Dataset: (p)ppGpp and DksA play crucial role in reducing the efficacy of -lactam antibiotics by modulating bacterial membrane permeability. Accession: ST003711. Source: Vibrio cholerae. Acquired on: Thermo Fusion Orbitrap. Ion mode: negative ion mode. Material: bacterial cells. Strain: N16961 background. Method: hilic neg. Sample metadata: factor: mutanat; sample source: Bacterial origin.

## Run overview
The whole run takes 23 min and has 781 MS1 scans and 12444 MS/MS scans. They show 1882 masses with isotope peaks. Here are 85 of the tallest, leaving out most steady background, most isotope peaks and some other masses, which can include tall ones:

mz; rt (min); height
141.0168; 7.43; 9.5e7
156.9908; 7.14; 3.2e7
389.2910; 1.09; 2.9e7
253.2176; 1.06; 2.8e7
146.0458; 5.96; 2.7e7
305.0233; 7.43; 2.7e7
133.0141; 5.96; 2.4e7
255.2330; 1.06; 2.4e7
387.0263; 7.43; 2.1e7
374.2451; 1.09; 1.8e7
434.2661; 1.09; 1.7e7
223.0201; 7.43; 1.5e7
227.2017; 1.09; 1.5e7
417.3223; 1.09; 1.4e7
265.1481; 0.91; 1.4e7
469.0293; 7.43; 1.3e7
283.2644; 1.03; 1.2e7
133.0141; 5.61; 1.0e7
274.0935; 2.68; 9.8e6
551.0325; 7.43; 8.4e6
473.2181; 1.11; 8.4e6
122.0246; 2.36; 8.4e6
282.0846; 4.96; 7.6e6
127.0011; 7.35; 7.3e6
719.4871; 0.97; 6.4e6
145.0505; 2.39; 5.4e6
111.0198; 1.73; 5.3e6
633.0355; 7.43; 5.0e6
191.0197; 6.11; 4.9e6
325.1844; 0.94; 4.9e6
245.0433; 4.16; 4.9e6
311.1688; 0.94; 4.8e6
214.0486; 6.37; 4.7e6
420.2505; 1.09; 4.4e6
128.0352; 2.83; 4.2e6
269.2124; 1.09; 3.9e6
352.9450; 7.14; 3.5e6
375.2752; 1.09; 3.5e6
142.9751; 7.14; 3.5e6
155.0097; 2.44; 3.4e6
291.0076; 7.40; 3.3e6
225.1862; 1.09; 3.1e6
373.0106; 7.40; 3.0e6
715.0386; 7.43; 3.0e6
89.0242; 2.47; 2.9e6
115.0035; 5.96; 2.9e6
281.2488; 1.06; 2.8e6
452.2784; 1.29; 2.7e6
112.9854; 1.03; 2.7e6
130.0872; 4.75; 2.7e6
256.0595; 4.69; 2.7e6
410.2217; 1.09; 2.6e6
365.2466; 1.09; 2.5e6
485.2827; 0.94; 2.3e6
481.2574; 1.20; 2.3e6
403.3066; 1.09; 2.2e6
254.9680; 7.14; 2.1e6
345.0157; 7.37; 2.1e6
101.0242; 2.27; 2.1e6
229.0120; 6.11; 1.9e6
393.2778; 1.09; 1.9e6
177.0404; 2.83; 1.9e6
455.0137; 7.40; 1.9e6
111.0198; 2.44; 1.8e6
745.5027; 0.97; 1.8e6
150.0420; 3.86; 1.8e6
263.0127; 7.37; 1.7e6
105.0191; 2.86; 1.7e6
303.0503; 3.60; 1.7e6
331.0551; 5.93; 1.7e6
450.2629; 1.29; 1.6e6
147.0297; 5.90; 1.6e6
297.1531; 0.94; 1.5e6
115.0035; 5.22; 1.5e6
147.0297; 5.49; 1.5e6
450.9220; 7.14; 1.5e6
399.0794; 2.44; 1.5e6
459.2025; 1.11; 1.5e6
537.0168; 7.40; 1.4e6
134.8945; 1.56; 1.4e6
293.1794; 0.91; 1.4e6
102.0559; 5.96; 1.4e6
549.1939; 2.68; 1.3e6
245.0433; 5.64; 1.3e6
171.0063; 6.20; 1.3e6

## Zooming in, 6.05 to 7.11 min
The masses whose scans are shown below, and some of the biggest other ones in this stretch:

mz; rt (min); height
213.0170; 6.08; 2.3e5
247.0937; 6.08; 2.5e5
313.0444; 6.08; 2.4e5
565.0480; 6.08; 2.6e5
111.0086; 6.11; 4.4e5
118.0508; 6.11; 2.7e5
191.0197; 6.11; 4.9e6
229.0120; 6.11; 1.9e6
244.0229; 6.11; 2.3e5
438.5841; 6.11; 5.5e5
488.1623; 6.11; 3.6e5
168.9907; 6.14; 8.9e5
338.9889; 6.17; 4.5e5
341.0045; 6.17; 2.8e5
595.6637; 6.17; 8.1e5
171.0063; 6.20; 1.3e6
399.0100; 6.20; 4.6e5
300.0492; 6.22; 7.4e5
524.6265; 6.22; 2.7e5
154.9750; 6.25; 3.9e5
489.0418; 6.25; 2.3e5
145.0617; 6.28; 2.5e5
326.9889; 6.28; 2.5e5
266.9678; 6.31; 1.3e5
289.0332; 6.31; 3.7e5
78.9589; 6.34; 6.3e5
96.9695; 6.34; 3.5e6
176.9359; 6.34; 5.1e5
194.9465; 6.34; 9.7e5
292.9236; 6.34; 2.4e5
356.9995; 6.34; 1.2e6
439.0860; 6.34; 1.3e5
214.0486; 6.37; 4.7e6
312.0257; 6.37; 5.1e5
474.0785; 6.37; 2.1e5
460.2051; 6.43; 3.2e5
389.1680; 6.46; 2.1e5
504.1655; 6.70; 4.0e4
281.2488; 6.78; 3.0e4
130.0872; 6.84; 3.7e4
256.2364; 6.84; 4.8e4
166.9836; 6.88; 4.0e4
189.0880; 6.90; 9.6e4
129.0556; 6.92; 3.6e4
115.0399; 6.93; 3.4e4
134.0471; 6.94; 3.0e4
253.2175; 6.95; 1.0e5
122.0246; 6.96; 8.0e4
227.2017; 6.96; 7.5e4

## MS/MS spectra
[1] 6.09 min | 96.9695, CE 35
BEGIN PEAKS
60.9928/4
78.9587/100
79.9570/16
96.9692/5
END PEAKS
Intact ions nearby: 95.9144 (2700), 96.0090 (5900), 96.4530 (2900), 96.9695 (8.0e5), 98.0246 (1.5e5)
The ion is H2O4P-. May be an in-source fragment. Confidence 0.97.
Peaks:
  78.9587 O3P- (H2O lost)
  96.9692 precursor

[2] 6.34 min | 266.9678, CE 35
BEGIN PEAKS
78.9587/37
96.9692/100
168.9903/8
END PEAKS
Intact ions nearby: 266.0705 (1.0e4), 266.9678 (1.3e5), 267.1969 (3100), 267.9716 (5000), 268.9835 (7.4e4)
C3H9O10P2-; most likely C3H10O10P2 as [M-H]-. No structure assigned. Confidence 0.90.
Peaks:
  78.9587 O3P- (C3H9O7P lost)
  96.9692 H2O4P- (C3H7O6P lost)
  168.9903 C3H6O6P- (H3PO4 lost)
Candidates for C3H10O10P2 [M-H]-, with the chance of each:
  0.24 (1,2-dihydroxy-3-phosphonooxypropyl) dihydrogen phosphate, O=P(O)(O)OCC(O)C(O)OP(=O)(O)O
  0.07 O=P(O)(O)OCC(O)(O)COP(=O)(O)O (in silico)
  0.69 other

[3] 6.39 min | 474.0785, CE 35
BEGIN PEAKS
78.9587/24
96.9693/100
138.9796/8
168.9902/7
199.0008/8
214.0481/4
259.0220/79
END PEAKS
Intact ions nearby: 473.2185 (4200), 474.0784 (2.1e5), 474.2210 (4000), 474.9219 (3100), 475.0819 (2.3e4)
Formula only (level 4): ion C11H26NO15P2-; adduct uncertain.
Peaks:
  78.9587 O3P-
  96.9693 H2O4P-
  138.9796 C2H4O5P-
  168.9902 C3H6O6P-
  199.0008 C4H8O7P-
  259.0220 C6H12O9P-

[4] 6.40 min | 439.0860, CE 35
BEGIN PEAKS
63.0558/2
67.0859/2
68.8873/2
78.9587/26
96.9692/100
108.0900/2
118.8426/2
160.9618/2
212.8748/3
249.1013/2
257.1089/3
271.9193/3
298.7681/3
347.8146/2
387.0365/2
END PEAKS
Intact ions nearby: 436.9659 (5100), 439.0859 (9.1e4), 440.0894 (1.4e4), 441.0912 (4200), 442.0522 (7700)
Tentative composition C12H24O15P-. A better scan would help confirm this. Confidence 0.71.
Peaks:
  78.9587 O3P-
  96.9692 H2O4P-
Candidates for C11H23O13P [M+HCOO]-, with the chance of each:
  0.06 O=P(O)(O)OC1C(CO)OC(OC(CO)C(O)C(O)CO)C(O)C1O
  0.04 O=P(O)(O)OCC(OC1OC(CO)C(O)C(O)C1O)C(O)C(O)CO
  0.90 other

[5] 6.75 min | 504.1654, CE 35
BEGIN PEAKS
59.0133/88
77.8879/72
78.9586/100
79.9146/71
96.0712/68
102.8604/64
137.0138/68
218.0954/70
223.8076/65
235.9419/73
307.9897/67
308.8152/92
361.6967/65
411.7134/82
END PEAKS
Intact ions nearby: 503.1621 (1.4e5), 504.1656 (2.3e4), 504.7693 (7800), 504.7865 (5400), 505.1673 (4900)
The ion is C18H31O16-. The selected precursor is its M+1 isotope peak.

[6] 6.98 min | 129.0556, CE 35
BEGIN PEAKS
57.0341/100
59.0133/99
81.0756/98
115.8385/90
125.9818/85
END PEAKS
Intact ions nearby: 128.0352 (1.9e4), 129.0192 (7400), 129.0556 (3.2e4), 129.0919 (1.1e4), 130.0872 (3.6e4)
The ion is C6H9O3-. A better scan would help confirm this. Much of the strong signal is not assigned to this ion.

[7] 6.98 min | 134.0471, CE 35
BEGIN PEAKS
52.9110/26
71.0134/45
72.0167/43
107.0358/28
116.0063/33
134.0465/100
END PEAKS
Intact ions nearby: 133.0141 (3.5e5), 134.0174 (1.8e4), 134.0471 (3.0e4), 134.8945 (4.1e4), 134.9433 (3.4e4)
The ion is C5H4N5-. Much of the strong signal is not assigned to this ion.

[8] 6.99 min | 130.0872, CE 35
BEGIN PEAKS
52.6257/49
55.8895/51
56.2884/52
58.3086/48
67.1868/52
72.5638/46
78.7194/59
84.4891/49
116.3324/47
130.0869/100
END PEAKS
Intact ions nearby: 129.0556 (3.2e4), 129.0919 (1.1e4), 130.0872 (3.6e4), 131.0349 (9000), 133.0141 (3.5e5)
Tentative composition C6H12NO2-. A better scan would help confirm this. Much of the strong signal is not assigned to this ion.

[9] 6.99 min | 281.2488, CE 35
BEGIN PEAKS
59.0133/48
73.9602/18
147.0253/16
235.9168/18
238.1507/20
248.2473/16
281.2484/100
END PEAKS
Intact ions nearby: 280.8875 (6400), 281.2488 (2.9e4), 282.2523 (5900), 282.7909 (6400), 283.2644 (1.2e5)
Tentative composition C18H33O2-. A better scan would help confirm this.

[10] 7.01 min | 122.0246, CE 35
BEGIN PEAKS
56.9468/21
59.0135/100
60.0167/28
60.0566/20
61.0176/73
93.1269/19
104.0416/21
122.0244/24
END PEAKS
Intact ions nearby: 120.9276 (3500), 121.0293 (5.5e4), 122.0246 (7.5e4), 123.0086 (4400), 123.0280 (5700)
The ion is C6H4NO2-. A better scan would help confirm this.

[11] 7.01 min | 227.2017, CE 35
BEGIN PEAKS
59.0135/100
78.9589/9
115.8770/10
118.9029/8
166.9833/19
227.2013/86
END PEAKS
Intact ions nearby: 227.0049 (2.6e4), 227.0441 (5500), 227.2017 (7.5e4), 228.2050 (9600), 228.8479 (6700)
C14H27O2-; most likely C14H28O2 as [M-H]-. No structure assigned. Confidence 0.75.
Peaks:
  59.0135 C2H3O2- (C12H24 lost)
  227.2013 precursor
Candidates for C14H28O2 [M-H]-, with the chance of each:
  0.25 Dodecyl acetate, CCCCCCCCCCCCOC(C)=O
  0.75 other

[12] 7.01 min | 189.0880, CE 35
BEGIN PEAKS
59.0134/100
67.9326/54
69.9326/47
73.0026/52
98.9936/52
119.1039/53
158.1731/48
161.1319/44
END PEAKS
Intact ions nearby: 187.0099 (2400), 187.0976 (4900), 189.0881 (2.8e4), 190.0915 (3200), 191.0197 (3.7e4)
The ion is C7H13N2O4-. A better scan would help confirm this. Much of the strong signal is not assigned to this ion.

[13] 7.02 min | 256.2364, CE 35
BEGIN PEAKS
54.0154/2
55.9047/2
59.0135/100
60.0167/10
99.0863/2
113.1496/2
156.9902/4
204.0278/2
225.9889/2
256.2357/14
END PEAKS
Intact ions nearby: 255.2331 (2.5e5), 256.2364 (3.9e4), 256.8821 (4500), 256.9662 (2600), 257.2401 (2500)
C16H31O2-; most likely C16H32O2 as [M-H]-. No structure assigned. Confidence 0.88. Class: Fatty Acyls. The selected precursor is its M+1 isotope peak.

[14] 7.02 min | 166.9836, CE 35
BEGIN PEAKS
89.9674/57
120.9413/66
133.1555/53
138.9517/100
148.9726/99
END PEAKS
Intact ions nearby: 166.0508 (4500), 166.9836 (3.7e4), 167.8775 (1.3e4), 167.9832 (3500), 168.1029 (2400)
Likely inorganic or metal-containing ion. Confidence 0.65.

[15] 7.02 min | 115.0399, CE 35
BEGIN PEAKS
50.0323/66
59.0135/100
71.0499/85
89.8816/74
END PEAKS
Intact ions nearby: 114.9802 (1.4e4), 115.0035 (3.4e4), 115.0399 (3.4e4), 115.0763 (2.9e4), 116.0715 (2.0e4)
Tentative composition C5H7O3-. Confidence 0.67. The spectrum may be mixed.
Peaks:
  59.0135 C2H3O2- (C3H4O lost)
  71.0499 C4H7O- (CO2 lost)
Candidates for C5H8O3 [M-H]-, with the chance of each:
  0.25 5-oxopentanoate, O=CCCCC(=O)O
  0.75 other

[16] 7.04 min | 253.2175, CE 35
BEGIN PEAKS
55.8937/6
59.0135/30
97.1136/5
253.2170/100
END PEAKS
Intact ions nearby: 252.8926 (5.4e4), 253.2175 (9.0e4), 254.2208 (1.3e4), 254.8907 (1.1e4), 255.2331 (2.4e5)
C16H29O2-; most likely C16H30O2 as [M-H]-. No structure assigned. Confidence 0.73.
Peaks:
  59.0135 C2H3O2- (C14H26 lost)
  253.2170 precursor
Candidates for C16H30O2 [M-H]-, with the chance of each:
  0.25 11Z-Tetradecenyl acetate, CCC=CCCCCCCCCCCOC(C)=O
  0.75 other

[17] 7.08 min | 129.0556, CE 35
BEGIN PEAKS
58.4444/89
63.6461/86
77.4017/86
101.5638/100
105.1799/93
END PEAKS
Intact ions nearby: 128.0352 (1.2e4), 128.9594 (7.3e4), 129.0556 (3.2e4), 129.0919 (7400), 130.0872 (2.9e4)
Tentative composition C6H9O3-. A better scan would help confirm this. Much of the strong signal is not assigned to this ion. The spectrum may be mixed.

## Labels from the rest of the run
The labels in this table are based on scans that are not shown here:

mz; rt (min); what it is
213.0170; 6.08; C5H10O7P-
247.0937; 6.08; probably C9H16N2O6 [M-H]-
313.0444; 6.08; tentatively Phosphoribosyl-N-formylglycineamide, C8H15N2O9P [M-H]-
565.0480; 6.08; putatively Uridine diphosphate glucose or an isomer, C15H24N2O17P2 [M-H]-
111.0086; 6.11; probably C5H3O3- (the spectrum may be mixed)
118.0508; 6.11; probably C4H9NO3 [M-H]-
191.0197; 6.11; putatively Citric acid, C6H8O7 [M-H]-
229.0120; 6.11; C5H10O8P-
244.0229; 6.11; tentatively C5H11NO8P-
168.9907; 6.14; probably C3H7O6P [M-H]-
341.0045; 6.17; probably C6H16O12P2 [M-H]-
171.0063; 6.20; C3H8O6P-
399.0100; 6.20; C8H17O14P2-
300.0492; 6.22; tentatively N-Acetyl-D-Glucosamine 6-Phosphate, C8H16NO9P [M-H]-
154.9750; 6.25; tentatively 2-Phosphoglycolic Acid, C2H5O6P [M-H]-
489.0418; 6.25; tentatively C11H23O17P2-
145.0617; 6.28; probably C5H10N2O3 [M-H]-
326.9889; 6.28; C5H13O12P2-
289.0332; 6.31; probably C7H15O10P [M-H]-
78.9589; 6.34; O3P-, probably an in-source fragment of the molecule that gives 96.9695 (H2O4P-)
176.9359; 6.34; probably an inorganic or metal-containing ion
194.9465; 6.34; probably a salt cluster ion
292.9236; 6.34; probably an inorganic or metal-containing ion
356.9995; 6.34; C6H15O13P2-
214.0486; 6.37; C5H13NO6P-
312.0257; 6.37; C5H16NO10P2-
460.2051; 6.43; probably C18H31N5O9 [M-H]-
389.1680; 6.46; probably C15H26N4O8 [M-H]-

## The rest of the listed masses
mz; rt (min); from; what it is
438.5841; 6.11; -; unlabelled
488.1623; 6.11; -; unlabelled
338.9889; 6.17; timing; probably [2M-H]- of the molecule that gives 168.9907 (C3H7O6P)
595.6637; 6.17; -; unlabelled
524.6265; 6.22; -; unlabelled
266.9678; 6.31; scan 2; probably C3H10O10P2 [M-H]-
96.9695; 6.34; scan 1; probably H2O4P-
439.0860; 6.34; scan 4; tentatively C12H24O15P-
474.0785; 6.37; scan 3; C11H26NO15P2-
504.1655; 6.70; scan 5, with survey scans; probably an isotope peak of 503.1621
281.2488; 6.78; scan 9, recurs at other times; tentatively C18H33O2- (perhaps background, or a peak's tail)
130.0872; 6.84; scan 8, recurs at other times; tentatively C6H12NO2- (the spectrum may be mixed) (perhaps background, or a peak's tail)
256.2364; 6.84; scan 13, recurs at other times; perhaps an isotope peak of C16H31O2- (perhaps background, or a peak's tail)
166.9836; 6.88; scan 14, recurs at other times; probably an inorganic or metal-containing ion (perhaps background, or a peak's tail)
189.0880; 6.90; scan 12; probably C7H13N2O4- (the spectrum may be mixed)
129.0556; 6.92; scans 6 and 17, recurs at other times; probably C6H9O3- (the spectrum may be mixed) (perhaps background, or a peak's tail)
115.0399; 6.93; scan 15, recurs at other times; tentatively C5H7O3- (the spectrum may be mixed) (perhaps background, or a peak's tail)
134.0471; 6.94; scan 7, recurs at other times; probably C5H4N5- (the spectrum may be mixed) (perhaps background, or a peak's tail)
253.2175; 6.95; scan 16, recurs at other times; probably C16H30O2 [M-H]- (perhaps background, or a peak's tail)
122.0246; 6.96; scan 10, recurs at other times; probably C6H4NO2- (perhaps background, or a peak's tail)
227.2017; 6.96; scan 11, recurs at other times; probably C14H28O2 [M-H]- (perhaps background, or a peak's tail)

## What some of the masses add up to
- At 6.14 min, 2 masses probably come from one molecule, C3H7O6P: 168.9907 [M-H]- and 338.9889 [2M-H]-.